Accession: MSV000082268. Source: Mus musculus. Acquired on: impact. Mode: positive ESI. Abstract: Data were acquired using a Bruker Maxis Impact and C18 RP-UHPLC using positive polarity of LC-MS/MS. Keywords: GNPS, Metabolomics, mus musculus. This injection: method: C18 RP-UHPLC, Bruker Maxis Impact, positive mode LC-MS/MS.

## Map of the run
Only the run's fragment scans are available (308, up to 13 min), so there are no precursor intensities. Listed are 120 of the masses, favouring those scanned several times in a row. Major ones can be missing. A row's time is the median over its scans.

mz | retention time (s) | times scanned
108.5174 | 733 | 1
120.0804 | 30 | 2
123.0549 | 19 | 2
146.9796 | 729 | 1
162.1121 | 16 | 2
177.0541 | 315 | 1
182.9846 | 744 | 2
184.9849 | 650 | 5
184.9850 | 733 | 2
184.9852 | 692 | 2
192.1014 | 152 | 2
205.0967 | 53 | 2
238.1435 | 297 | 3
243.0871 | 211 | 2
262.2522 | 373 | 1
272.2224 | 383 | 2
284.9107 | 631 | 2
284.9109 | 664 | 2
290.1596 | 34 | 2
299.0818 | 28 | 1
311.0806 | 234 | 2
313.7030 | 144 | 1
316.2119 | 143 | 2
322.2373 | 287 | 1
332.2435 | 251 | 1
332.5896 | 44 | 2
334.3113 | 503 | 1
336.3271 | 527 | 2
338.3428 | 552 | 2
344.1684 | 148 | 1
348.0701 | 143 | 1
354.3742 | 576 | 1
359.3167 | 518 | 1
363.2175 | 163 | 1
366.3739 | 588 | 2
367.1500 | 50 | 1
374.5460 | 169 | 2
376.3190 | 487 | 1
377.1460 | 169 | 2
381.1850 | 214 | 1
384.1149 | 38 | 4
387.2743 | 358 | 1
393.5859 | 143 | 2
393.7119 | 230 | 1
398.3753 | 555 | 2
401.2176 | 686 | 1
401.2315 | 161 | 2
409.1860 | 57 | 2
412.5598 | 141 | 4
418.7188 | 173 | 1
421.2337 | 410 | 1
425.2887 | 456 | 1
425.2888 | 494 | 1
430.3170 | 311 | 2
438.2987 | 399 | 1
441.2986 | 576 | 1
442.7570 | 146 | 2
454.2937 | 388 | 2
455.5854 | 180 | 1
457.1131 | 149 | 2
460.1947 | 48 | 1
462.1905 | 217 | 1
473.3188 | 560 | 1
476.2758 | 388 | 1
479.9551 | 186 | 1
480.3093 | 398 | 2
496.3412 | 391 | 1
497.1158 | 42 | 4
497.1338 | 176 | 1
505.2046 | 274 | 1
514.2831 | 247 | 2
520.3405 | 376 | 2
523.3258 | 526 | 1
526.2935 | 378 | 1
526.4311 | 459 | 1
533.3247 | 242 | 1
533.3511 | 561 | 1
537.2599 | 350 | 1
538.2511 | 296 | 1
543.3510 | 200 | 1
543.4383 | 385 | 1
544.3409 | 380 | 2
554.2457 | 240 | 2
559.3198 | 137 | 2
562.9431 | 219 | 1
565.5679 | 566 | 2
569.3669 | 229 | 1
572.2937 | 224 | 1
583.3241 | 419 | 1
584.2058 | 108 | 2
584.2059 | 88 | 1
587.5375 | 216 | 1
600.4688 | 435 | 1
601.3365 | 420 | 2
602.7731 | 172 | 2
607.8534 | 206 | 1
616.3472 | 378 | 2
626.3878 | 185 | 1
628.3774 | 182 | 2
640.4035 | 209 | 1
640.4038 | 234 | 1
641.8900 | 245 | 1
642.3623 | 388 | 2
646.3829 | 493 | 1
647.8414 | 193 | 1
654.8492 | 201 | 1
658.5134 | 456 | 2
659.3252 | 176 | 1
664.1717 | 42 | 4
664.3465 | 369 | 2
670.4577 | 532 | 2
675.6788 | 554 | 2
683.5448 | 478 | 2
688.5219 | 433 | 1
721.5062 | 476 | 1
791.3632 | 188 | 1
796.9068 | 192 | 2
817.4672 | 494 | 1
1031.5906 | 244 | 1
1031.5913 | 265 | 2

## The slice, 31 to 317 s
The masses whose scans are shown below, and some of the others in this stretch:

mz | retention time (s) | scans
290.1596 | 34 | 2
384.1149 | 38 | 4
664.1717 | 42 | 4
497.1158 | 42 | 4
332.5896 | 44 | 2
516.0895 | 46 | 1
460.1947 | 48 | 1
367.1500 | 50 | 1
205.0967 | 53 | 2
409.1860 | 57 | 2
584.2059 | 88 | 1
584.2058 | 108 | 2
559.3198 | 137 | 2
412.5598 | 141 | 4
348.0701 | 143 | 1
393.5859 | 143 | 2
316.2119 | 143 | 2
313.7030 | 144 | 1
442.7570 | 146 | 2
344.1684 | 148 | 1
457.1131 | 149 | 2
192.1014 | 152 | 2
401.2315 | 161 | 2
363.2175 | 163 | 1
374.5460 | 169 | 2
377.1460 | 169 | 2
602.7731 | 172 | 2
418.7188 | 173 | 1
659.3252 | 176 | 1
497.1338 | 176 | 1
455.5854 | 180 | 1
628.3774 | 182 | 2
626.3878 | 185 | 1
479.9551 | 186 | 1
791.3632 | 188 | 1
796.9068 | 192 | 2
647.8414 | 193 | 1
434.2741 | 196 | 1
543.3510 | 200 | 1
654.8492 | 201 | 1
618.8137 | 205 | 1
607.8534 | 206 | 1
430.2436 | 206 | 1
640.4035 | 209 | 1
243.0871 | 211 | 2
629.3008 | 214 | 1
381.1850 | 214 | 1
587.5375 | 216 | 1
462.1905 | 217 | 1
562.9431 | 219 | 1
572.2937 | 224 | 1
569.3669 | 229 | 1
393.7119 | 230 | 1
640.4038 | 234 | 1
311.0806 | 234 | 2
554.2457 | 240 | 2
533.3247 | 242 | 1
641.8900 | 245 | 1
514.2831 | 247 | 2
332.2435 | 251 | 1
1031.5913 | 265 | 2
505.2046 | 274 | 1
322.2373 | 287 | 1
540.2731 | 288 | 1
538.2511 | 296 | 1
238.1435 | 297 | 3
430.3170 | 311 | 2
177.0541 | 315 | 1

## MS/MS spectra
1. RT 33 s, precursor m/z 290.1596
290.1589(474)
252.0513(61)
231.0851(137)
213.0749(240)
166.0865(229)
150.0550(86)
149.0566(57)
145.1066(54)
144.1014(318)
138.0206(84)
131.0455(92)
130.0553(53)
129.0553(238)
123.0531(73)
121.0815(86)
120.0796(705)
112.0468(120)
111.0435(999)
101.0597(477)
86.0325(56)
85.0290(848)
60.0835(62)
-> Likely the lipid CAR 6:1;O2 (C13H23NO6, [M+H]+).
Peak formulas, by exact mass:
  85.0290 C4H5O2+
  101.0597 C5H9O2+
  111.0435 C6H7O2+
  120.0796 C8H10N+
  129.0553 C6H9O3+
  144.1014 C7H14NO2+
  150.0550 C8H8NO2+
  213.0749 C10H13O5+
  231.0851 C10H15O6+ (C3H9N lost)
  290.1589 C13H24NO6+ precursor

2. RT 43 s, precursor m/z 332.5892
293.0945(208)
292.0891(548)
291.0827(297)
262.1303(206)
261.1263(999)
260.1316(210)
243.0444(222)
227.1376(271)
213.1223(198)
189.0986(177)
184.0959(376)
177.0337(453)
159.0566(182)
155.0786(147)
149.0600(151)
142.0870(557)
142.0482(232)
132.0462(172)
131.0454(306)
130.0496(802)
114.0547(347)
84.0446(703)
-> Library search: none. No formula scored well. Small ions: 130.0496 C5H8NO3+, 114.0547 C5H8NO2+, 84.0446 C4H6NO+. Commonly read as 84.0446 (glutamate or glutamine fragment), though other structures fit.

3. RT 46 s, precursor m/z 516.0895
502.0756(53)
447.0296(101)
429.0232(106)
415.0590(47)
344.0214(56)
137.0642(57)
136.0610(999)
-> C14H24N5O12P2+; most likely C14H23N5O12P2 as [M+H]+. No structure assigned.
Possible structures for C14H23N5O12P2 [M+H]+ (probability):
  0.50 CC(O)C(O)COP(=O)(O)OP(=O)(O)OCC1OC(n2cnc3c(N)ncnc32)C(O)C1O
  0.50 something else
Peak formulas, by exact mass:
  447.0296 C10H17N4O12P2+ (C4H7N lost)
  502.0756 C13H22N5O12P2+ (CH2 lost)

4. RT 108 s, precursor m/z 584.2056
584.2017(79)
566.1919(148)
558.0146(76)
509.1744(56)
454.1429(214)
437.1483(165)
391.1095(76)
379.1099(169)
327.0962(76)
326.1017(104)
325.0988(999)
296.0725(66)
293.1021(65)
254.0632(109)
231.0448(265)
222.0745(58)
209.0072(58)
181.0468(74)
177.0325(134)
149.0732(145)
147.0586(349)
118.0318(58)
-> Tentative composition C21H38N5O10S2+.
Peak formulas, by exact mass:
  118.0318 C4H8NOS+
  147.0586 C5H11N2OS+
  149.0732 C5H13N2OS+
  509.1744 C19H33N4O8S2+ (C2H5NO2 lost)
  566.1919 C21H36N5O9S2+ (H2O lost)
  584.2017 C21H38N5O10S2+ precursor

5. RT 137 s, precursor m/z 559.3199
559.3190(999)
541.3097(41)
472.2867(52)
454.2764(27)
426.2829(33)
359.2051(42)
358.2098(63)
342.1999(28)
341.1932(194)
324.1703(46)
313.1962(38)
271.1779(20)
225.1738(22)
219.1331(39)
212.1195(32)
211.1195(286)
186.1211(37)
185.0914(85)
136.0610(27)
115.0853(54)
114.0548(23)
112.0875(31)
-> C23H43N8O8+; most likely C23H42N8O8 as [M+H]+. No structure assigned.
Peak formulas, by exact mass:
  112.0875 C5H10N3+
  114.0548 C5H8NO2+
  185.0914 C8H13N2O3+
  211.1195 C9H15N4O2+
  454.2764 C20H36N7O5+
  472.2867 C20H38N7O6+ (C3H5NO2 lost)
  541.3097 C23H41N8O7+ (H2O lost)
  559.3190 C23H43N8O8+ precursor

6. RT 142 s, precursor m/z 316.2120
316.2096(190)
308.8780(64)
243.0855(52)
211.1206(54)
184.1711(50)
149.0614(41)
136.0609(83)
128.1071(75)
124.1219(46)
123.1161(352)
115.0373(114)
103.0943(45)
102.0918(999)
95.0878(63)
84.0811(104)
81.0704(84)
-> C16H30NO5+; most likely C16H29NO5 as [M+H]+. No structure assigned. Class: Fatty Acyls.
Possible structures for C16H29NO5 [M+H]+ (probability):
  0.11 COC(=O)CCC(=O)OCCN1C(C)(C)CC(O)CC1(C)C
  0.03 CC1(C)CC(OC(=O)CCCC(=O)O)CC(C)(C)N1CCO (in silico)
  0.03 COC(=O)CCC(=O)OC1CC(C)(C)N(CCO)C(C)(C)C1 (in silico)
  0.83 something else
Peak formulas, by exact mass:
  81.0704 C6H9+
  84.0811 C5H10N+
  102.0918 C5H12NO+
  123.1161 C9H15+
  128.1071 C7H14NO+
  136.0609 C4H10NO4+
  316.2096 C16H30NO5+ precursor

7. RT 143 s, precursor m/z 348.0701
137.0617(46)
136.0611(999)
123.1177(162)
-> [M+H]+ of C10H14N5O7P, probably adenosine 5'-monophosphate, Nc1ncnc2c1ncn2C1OC(COP(=O)(O)O)C(O)C1O.
Possible structures for C10H14N5O7P [M+H]+ (probability):
  0.78 adenosine 5'-monophosphate, Nc1ncnc2c1ncn2C1OC(COP(=O)(O)O)C(O)C1O
  0.05 2'-Adenylic acid, Nc1ncnc2c1ncn2C1OC(CO)C(O)C1OP(=O)(O)O
  0.04 3'-AMP, Nc1ncnc2c1ncn2C1OC(CO)C(OP(=O)(O)O)C1O
  0.03 7-(5-O-phosphono-ribofuranosyl)-7H-purin-2-amine, N=c1nc2ncn(C3OC(COP(=O)(O)O)C(O)C3O)c2c[nH]1
  0.10 something else

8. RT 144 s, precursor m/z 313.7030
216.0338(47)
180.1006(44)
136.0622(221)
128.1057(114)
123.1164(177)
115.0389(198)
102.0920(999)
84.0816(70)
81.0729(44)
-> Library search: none. No formula scored well. Small ions: 84.0816 C5H10N+.

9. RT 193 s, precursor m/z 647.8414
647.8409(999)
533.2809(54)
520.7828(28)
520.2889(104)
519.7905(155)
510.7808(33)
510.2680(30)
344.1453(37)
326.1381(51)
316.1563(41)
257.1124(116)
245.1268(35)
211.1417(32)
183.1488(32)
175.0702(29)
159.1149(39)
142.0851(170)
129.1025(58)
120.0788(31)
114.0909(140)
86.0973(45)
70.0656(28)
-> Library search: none. No formula scored well. Small ions: 86.0973 C5H12N+, 70.0656 C4H8N+. Commonly read as 86.0973 (leucine or isoleucine immonium), 70.0656 (proline immonium), though other structures fit.

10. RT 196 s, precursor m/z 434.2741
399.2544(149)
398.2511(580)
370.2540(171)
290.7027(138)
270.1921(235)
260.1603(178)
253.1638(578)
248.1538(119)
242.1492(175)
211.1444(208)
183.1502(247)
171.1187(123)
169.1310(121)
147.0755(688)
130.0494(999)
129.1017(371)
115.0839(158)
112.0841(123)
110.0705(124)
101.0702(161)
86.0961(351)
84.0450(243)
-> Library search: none. No formula scored well. Losses from the precursor: 2 H2O to 398.2511. Small ions: 147.0755 C5H11N2O3+, 101.0702 C4H9N2O+, 86.0961 C5H12N+, 84.0450 C4H6NO+. Commonly read as 86.0961 (leucine or isoleucine immonium), 84.0450 (glutamate or glutamine fragment), though other structures fit.

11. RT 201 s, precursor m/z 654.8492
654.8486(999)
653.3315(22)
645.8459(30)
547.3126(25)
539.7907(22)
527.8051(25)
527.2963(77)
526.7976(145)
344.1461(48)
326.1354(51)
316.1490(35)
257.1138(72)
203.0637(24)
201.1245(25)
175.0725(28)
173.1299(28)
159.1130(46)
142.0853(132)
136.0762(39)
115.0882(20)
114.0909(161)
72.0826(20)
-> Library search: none. No formula scored well.

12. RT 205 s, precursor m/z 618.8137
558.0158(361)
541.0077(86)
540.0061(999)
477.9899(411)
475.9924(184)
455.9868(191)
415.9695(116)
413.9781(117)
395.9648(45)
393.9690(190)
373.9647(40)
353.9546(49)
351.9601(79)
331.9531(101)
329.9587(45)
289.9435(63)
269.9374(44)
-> Reads as inorganic or metal-containing ion.

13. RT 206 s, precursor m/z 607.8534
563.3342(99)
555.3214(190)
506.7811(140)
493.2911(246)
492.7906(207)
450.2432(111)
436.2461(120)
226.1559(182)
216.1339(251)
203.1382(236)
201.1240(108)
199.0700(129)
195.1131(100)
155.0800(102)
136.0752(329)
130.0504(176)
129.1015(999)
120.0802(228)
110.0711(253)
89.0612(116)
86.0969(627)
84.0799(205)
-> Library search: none. No formula scored well. Small ions: 86.0969 C5H12N+, 84.0799 C5H10N+. Commonly read as 86.0969 (leucine or isoleucine immonium), 84.0799 (lysine or pipecolate immonium), though other structures fit.

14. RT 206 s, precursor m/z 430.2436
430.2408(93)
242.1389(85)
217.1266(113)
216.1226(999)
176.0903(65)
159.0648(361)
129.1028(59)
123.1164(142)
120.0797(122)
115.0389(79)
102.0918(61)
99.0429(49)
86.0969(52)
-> [M+H]+ of C21H35NO8, probably COC(=O)CCC(=O)OCCN1C(C)(C)CC(OC(=O)CCC(=O)OC)CC1(C)C.
Possible structures for C21H35NO8 [M+H]+ (probability):
  0.77 COC(=O)CCC(=O)OCCN1C(C)(C)CC(OC(=O)CCC(=O)OC)CC1(C)C
  0.23 something else
Peak formulas, by exact mass:
  86.0969 C5H12N+
  99.0429 C5H7O2+
  102.0918 C5H12NO+
  115.0389 C5H7O3+ (*C(=O)CCC(=O)OC)
  120.0797 C8H10N+
  123.1164 C9H15+
  159.0648 C7H11O4+ (*CCOC(=O)CCC(=O)OC)
  176.0903 C7H14NO4+
  216.1226 C10H18NO4+
  242.1389 C12H20NO4+
  430.2408 C21H36NO8+ precursor

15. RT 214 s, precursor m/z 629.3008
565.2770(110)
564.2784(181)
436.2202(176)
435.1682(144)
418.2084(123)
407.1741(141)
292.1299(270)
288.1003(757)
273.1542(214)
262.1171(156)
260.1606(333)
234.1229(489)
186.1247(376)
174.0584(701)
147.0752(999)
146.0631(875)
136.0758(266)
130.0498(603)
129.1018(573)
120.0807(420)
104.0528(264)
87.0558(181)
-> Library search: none. No formula scored well. Small ions: 147.0752 C5H11N2O3+, 130.0498 C5H8NO3+, 120.0807 C8H10N+, 87.0558 C3H7N2O+. Commonly read as 120.0807 (phenylalanine immonium), though other structures fit.

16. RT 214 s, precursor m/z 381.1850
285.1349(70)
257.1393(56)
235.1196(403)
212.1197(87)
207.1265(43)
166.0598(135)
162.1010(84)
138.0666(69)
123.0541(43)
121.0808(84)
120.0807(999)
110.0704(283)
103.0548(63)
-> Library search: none. No formula scored well. Small ions: 120.0807 C8H10N+, 103.0548 C8H7+. Commonly read as 120.0807 (phenylalanine immonium), though other structures fit.

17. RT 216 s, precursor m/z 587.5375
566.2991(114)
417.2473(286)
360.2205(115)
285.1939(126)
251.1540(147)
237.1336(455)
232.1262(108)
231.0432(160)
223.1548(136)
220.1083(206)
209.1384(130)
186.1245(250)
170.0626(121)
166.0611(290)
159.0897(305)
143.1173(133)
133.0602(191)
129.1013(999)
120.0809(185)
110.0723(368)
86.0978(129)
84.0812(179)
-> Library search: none. Tentative formulas, best first: C34H71N2O5+ 0.25. Small ions: 120.0809 C8H10N+, 84.0812 C5H10N+. Commonly read as 120.0809 (phenylalanine immonium), 84.0812 (lysine or pipecolate immonium), though other structures fit.

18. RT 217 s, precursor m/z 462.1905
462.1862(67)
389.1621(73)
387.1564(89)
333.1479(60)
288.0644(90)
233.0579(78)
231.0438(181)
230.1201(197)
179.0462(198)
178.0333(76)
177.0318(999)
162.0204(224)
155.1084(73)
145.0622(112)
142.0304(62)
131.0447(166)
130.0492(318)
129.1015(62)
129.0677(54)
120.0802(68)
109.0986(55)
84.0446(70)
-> C19H32N3O8S+; most likely C19H31N3O8S as [M+H]+. No structure assigned.
Peak formulas, by exact mass:
  84.0446 C4H6NO+
  120.0802 C8H10N+
  129.1015 C6H13N2O+
  130.0492 C5H8NO3+
  131.0447 C4H7N2O3+
  162.0204 C5H8NO3S+
  179.0462 C8H7N2O3+
  230.1201 C11H20NO2S+
  288.0644 C10H14N3O5S+
  333.1479 C14H25N2O5S+
  387.1564 C17H27N2O6S+ (C2H5NO2 lost)
  389.1621 C18H29O7S+ (CH3N3O lost)
  462.1862 C19H32N3O8S+ precursor

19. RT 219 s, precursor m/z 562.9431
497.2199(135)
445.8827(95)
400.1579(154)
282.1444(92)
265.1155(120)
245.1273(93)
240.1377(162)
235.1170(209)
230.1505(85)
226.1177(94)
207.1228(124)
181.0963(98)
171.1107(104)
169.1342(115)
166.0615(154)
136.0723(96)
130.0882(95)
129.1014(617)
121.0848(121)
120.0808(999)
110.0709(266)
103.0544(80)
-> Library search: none. No formula scored well. Small ions: 120.0808 C8H10N+, 103.0544 C8H7+. Commonly read as 120.0808 (phenylalanine immonium), though other structures fit.

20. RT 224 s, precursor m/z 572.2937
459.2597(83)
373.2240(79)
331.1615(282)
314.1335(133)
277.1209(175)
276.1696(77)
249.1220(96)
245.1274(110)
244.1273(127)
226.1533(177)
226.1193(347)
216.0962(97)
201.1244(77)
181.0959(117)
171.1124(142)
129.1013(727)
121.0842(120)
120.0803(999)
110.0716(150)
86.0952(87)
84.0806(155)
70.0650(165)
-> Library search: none. No formula scored well. Small ions: 86.0952 C5H12N+, 84.0806 C5H10N+, 70.0650 C4H8N+. Commonly read as 84.0806 (lysine or pipecolate immonium), 70.0650 (proline immonium), though other structures fit.

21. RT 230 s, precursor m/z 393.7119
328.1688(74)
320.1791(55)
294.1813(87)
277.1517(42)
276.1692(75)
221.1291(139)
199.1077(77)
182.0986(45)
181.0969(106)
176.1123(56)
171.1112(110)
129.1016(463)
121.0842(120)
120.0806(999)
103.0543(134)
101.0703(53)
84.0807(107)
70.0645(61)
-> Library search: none. No formula scored well. Small ions: 120.0806 C8H10N+, 103.0543 C8H7+, 101.0703 C4H9N2O+, 84.0807 C5H10N+, 70.0645 C4H8N+. Commonly read as 120.0806 (phenylalanine immonium), though other structures fit.

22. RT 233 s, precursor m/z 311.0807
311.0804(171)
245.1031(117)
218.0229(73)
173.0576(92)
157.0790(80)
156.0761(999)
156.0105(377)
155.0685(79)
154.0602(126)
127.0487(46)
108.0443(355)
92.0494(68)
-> [M+H]+ of C12H14N4O4S, probably Sulfadimethoxine, COc1cc(NS(=O)(=O)c2ccc(N)cc2)nc(OC)n1. Class: Benzene and substituted derivatives.
Possible structures for C12H14N4O4S [M+H]+ (probability):
  0.79 Sulfadimethoxine, COc1cc(NS(=O)(=O)c2ccc(N)cc2)nc(OC)n1
  0.09 sulphamoprine, COc1cc(OC)nc(NS(=O)(=O)c2ccc(N)cc2)n1
  0.05 Sulfadoxine, COc1ncnc(NS(=O)(=O)c2ccc(N)cc2)c1OC
  0.07 something else
Peak formulas, by exact mass:
  92.0494 C6H6N+ (*c1ccc(N)cc1)
  108.0443 C6H6NO+
  127.0487 C5H7N2O2+
  154.0602 C6H8N3O2+ (*Nc1cc(OC)nc(OC)n1)
  156.0105 C6H6NO2S+ (*S(=O)(=O)c1ccc(N)cc1)
  156.0761 C6H10N3O2+ (*Nc1cc(OC)nc(OC)n1)
  218.0229 C6H8N3O4S+ (*S(=O)(=O)Nc1cc(OC)nc(OC)n1)
  245.1031 C12H13N4O2+ (H2O2S lost)
  311.0804 C12H15N4O4S+ precursor

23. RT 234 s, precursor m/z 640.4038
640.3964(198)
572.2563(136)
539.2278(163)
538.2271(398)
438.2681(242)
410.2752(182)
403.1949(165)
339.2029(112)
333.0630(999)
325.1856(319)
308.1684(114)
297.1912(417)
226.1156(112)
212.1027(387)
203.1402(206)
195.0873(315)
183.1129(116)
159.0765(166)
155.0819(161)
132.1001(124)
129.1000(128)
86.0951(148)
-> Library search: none. No formula scored well. Small ions: 86.0951 C5H12N+.

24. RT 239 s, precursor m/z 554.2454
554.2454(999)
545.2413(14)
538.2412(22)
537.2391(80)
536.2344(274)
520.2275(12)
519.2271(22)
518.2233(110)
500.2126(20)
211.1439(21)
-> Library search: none. Tentative formulas, best first: C21H41NNaO14+ 0.11. Losses from the precursor: H2O to 536.2344, 2 H2O to 518.2233.

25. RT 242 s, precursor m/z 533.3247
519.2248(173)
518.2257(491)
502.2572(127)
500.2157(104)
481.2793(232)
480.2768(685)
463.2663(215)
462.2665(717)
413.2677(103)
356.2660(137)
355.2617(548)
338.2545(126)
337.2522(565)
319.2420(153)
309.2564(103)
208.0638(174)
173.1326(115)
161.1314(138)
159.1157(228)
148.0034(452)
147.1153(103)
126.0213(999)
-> [M+NH4]+ of C26H45NO7S; best candidate, uncertain: taurohyocholic acid, CC(CCC(=O)NCCS(=O)(=O)O)C1CCC2C3C(O)C(O)C4CC(O)CCC4(C)C3CCC12C. Class: Steroids and steroid derivatives.
Possible structures for C26H45NO7S [M+NH4]+ (probability):
  0.66 taurohyocholic acid, CC(CCC(=O)NCCS(=O)(=O)O)C1CCC2C3C(O)C(O)C4CC(O)CCC4(C)C3CCC12C
  0.05 CC(CCC(=O)NCCS(=O)(=O)O)C1CCC2C3(O)CCC4CC(O)CCC4(C)C3CC(O)C12C
  0.29 something else
Peak formulas, by exact mass:
  126.0213 C2H8NO3S+
  147.1153 C11H15+
  159.1157 C12H15+
  161.1314 C12H17+
  173.1326 C13H17+
  208.0638 C7H14NO4S+
  309.2564 C23H33+
  462.2665 C26H40NO4S+
  480.2768 C26H42NO5S+ (2 H2O + NH3 lost)

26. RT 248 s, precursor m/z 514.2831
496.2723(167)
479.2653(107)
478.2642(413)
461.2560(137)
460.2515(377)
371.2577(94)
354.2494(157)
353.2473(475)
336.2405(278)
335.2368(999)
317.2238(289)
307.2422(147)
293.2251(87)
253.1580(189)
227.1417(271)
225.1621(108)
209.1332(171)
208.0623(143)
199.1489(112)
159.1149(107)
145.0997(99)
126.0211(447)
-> [M+H]+ of C26H43NO7S, probably 7-oxo-taurodeoxycholate, CC(CCC(=O)NCCS(=O)(=O)O)C1CCC2C3C(=O)CC4CC(O)CCC4(C)C3CC(O)C12C.
Possible structures for C26H43NO7S [M+H]+ (probability):
  0.70 7-oxo-taurodeoxycholate, CC(CCC(=O)NCCS(=O)(=O)O)C1CCC2C3C(=O)CC4CC(O)CCC4(C)C3CC(O)C12C
  0.30 something else
Peak formulas, by exact mass:
  126.0211 C2H8NO3S+
  145.0997 C11H13+
  199.1489 C15H19+
  208.0623 C7H14NO4S+ (*C(C)CCC(=O)NCCS(=O)(=O)O)
  209.1332 C16H17+
  225.1621 C17H21+
  227.1417 C16H19O+
  253.1580 C18H21O+
  317.2238 C24H29+
  460.2515 C26H38NO4S+ (3 H2O lost)
  478.2642 C26H40NO5S+ (2 H2O lost)
  496.2723 C26H42NO6S+ (H2O lost)

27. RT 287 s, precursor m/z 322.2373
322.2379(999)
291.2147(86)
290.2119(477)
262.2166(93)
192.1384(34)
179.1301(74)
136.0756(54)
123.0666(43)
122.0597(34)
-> Tentatively methyl 12-(5-hydroxy-6-methyl-2-pyridinyl)dodecanoate, COC(=O)CCCCCCCCCCCc1ccc(O)c(C)n1 or a related isomer (C19H31NO3, [M+H]+).
Possible structures for C19H31NO3 [M+H]+ (probability):
  0.27 methyl 12-(5-hydroxy-6-methyl-2-pyridinyl)dodecanoate, COC(=O)CCCCCCCCCCCc1ccc(O)c(C)n1
  0.73 something else
Peak formulas, by exact mass:
  122.0597 C7H8NO+
  136.0756 C8H10NO+
  192.1384 C12H18NO+
  262.2166 C17H28NO+ (C2H4O2 lost)
  290.2119 C18H28NO2+ (CH4O lost)
  322.2379 C19H32NO3+ precursor

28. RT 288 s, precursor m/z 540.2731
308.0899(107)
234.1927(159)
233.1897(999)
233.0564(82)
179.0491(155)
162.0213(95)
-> Tentative composition C26H42N3O7S+.
Peak formulas, by exact mass:
  162.0213 C5H8NO3S+
  233.0564 C11H9N2O4+
  233.1897 C16H25O+

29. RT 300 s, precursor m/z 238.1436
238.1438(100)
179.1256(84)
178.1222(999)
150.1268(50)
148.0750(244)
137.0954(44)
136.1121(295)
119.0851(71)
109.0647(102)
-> C13H20NO3+; most likely C13H19NO3 as [M+H]+. No structure assigned.
Peak formulas, by exact mass:
  109.0647 C7H9O+
  119.0851 C9H11+
  136.1121 C9H14N+
  137.0954 C9H13O+
  148.0750 C9H10NO+ (C4H10O2 lost)
  150.1268 C10H16N+ (C3H4O3 lost)
  178.1222 C11H16NO+ (C2H4O2 lost)
  238.1438 C13H20NO3+ precursor

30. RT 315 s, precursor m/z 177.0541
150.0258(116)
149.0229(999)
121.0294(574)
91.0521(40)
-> [M+H-H2O]+ of C10H10O4; best candidate, uncertain: Monoethyl phthalate, CCOC(=O)c1ccccc1C(=O)O.
Possible structures for C10H10O4 [M+H-H2O]+ (probability):
  0.60 Monoethyl phthalate, CCOC(=O)c1ccccc1C(=O)O
  0.40 something else
Peak formulas, by exact mass:
  121.0294 C7H5O2+ (C3H4O lost)
  149.0229 C8H5O3+ (C2H4 lost)

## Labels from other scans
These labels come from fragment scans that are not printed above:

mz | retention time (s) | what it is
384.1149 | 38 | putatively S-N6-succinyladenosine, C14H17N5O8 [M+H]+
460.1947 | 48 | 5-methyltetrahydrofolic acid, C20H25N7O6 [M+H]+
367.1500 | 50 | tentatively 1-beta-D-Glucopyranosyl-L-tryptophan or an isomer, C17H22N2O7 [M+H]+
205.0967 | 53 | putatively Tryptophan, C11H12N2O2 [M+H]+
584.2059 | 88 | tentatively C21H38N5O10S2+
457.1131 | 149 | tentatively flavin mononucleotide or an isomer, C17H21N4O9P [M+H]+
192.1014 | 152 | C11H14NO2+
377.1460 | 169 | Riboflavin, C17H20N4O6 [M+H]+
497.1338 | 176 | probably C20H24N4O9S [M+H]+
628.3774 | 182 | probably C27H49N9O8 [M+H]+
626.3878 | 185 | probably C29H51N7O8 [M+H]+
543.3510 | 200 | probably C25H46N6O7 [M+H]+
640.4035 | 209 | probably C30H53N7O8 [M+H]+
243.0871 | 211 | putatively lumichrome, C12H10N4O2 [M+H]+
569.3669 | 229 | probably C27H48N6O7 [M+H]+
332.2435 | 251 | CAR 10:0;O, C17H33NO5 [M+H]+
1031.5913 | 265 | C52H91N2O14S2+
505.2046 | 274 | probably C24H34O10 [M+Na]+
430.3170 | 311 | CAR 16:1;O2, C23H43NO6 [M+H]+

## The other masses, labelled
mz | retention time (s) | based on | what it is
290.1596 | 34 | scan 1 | likely CAR 6:1;O2, C13H23NO6 [M+H]+
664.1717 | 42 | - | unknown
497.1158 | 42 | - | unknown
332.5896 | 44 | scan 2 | unknown
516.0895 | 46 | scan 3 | probably C14H23N5O12P2 [M+H]+
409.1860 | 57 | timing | probably [2M+H]+ of the molecule that gives 205.0967 (putatively Tryptophan)
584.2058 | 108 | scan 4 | tentatively C21H38N5O10S2+
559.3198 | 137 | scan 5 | probably C23H42N8O8 [M+H]+
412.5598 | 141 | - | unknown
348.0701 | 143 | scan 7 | likely adenosine 5'-monophosphate, C10H14N5O7P [M+H]+
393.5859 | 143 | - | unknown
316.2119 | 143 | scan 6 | probably C16H29NO5 [M+H]+
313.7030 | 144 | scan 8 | unknown
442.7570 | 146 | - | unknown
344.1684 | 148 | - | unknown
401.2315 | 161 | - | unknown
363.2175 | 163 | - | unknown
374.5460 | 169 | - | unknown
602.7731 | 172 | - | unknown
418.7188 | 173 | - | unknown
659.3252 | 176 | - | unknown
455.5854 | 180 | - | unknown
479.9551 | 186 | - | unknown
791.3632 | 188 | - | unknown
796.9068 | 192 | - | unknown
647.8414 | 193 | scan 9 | unknown
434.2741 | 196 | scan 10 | unknown
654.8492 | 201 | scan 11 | unknown
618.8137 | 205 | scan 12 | probably an inorganic or metal-containing ion
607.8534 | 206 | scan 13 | unknown
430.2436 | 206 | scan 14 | likely COC(=O)CCC(=O)OCCN1C(C)(C)CC(OC(=O)CCC(=O)OC)CC1(C)C, C21H35NO8 [M+H]+, usually a lab contaminant
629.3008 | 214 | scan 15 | unknown
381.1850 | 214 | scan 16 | unknown
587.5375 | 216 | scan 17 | unknown
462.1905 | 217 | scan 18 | probably C19H31N3O8S [M+H]+
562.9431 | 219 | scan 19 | unknown
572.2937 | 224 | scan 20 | unknown
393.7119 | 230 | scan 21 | unknown
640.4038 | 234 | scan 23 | unknown
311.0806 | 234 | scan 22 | likely Sulfadimethoxine, C12H14N4O4S [M+H]+, often an added standard
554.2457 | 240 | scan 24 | unknown
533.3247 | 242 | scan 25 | tentatively taurohyocholic acid, C26H45NO7S [M+NH4]+
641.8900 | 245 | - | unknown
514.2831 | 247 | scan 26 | likely 7-oxo-taurodeoxycholate, C26H43NO7S [M+H]+
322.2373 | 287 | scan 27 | tentatively methyl 12-(5-hydroxy-6-methyl-2-pyridinyl)dodecanoate or an isomer, C19H31NO3 [M+H]+
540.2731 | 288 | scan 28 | tentatively C26H42N3O7S+
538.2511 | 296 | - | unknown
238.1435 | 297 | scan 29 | probably C13H19NO3 [M+H]+
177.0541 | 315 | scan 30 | tentatively Monoethyl phthalate, C10H10O4 [M+H-H2O]+, usually a lab contaminant

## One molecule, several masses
- At 53 s, 2 masses probably come from one molecule, putatively Tryptophan (C11H12N2O2): 205.0967 [M+H]+ and 409.1860 [2M+H]+.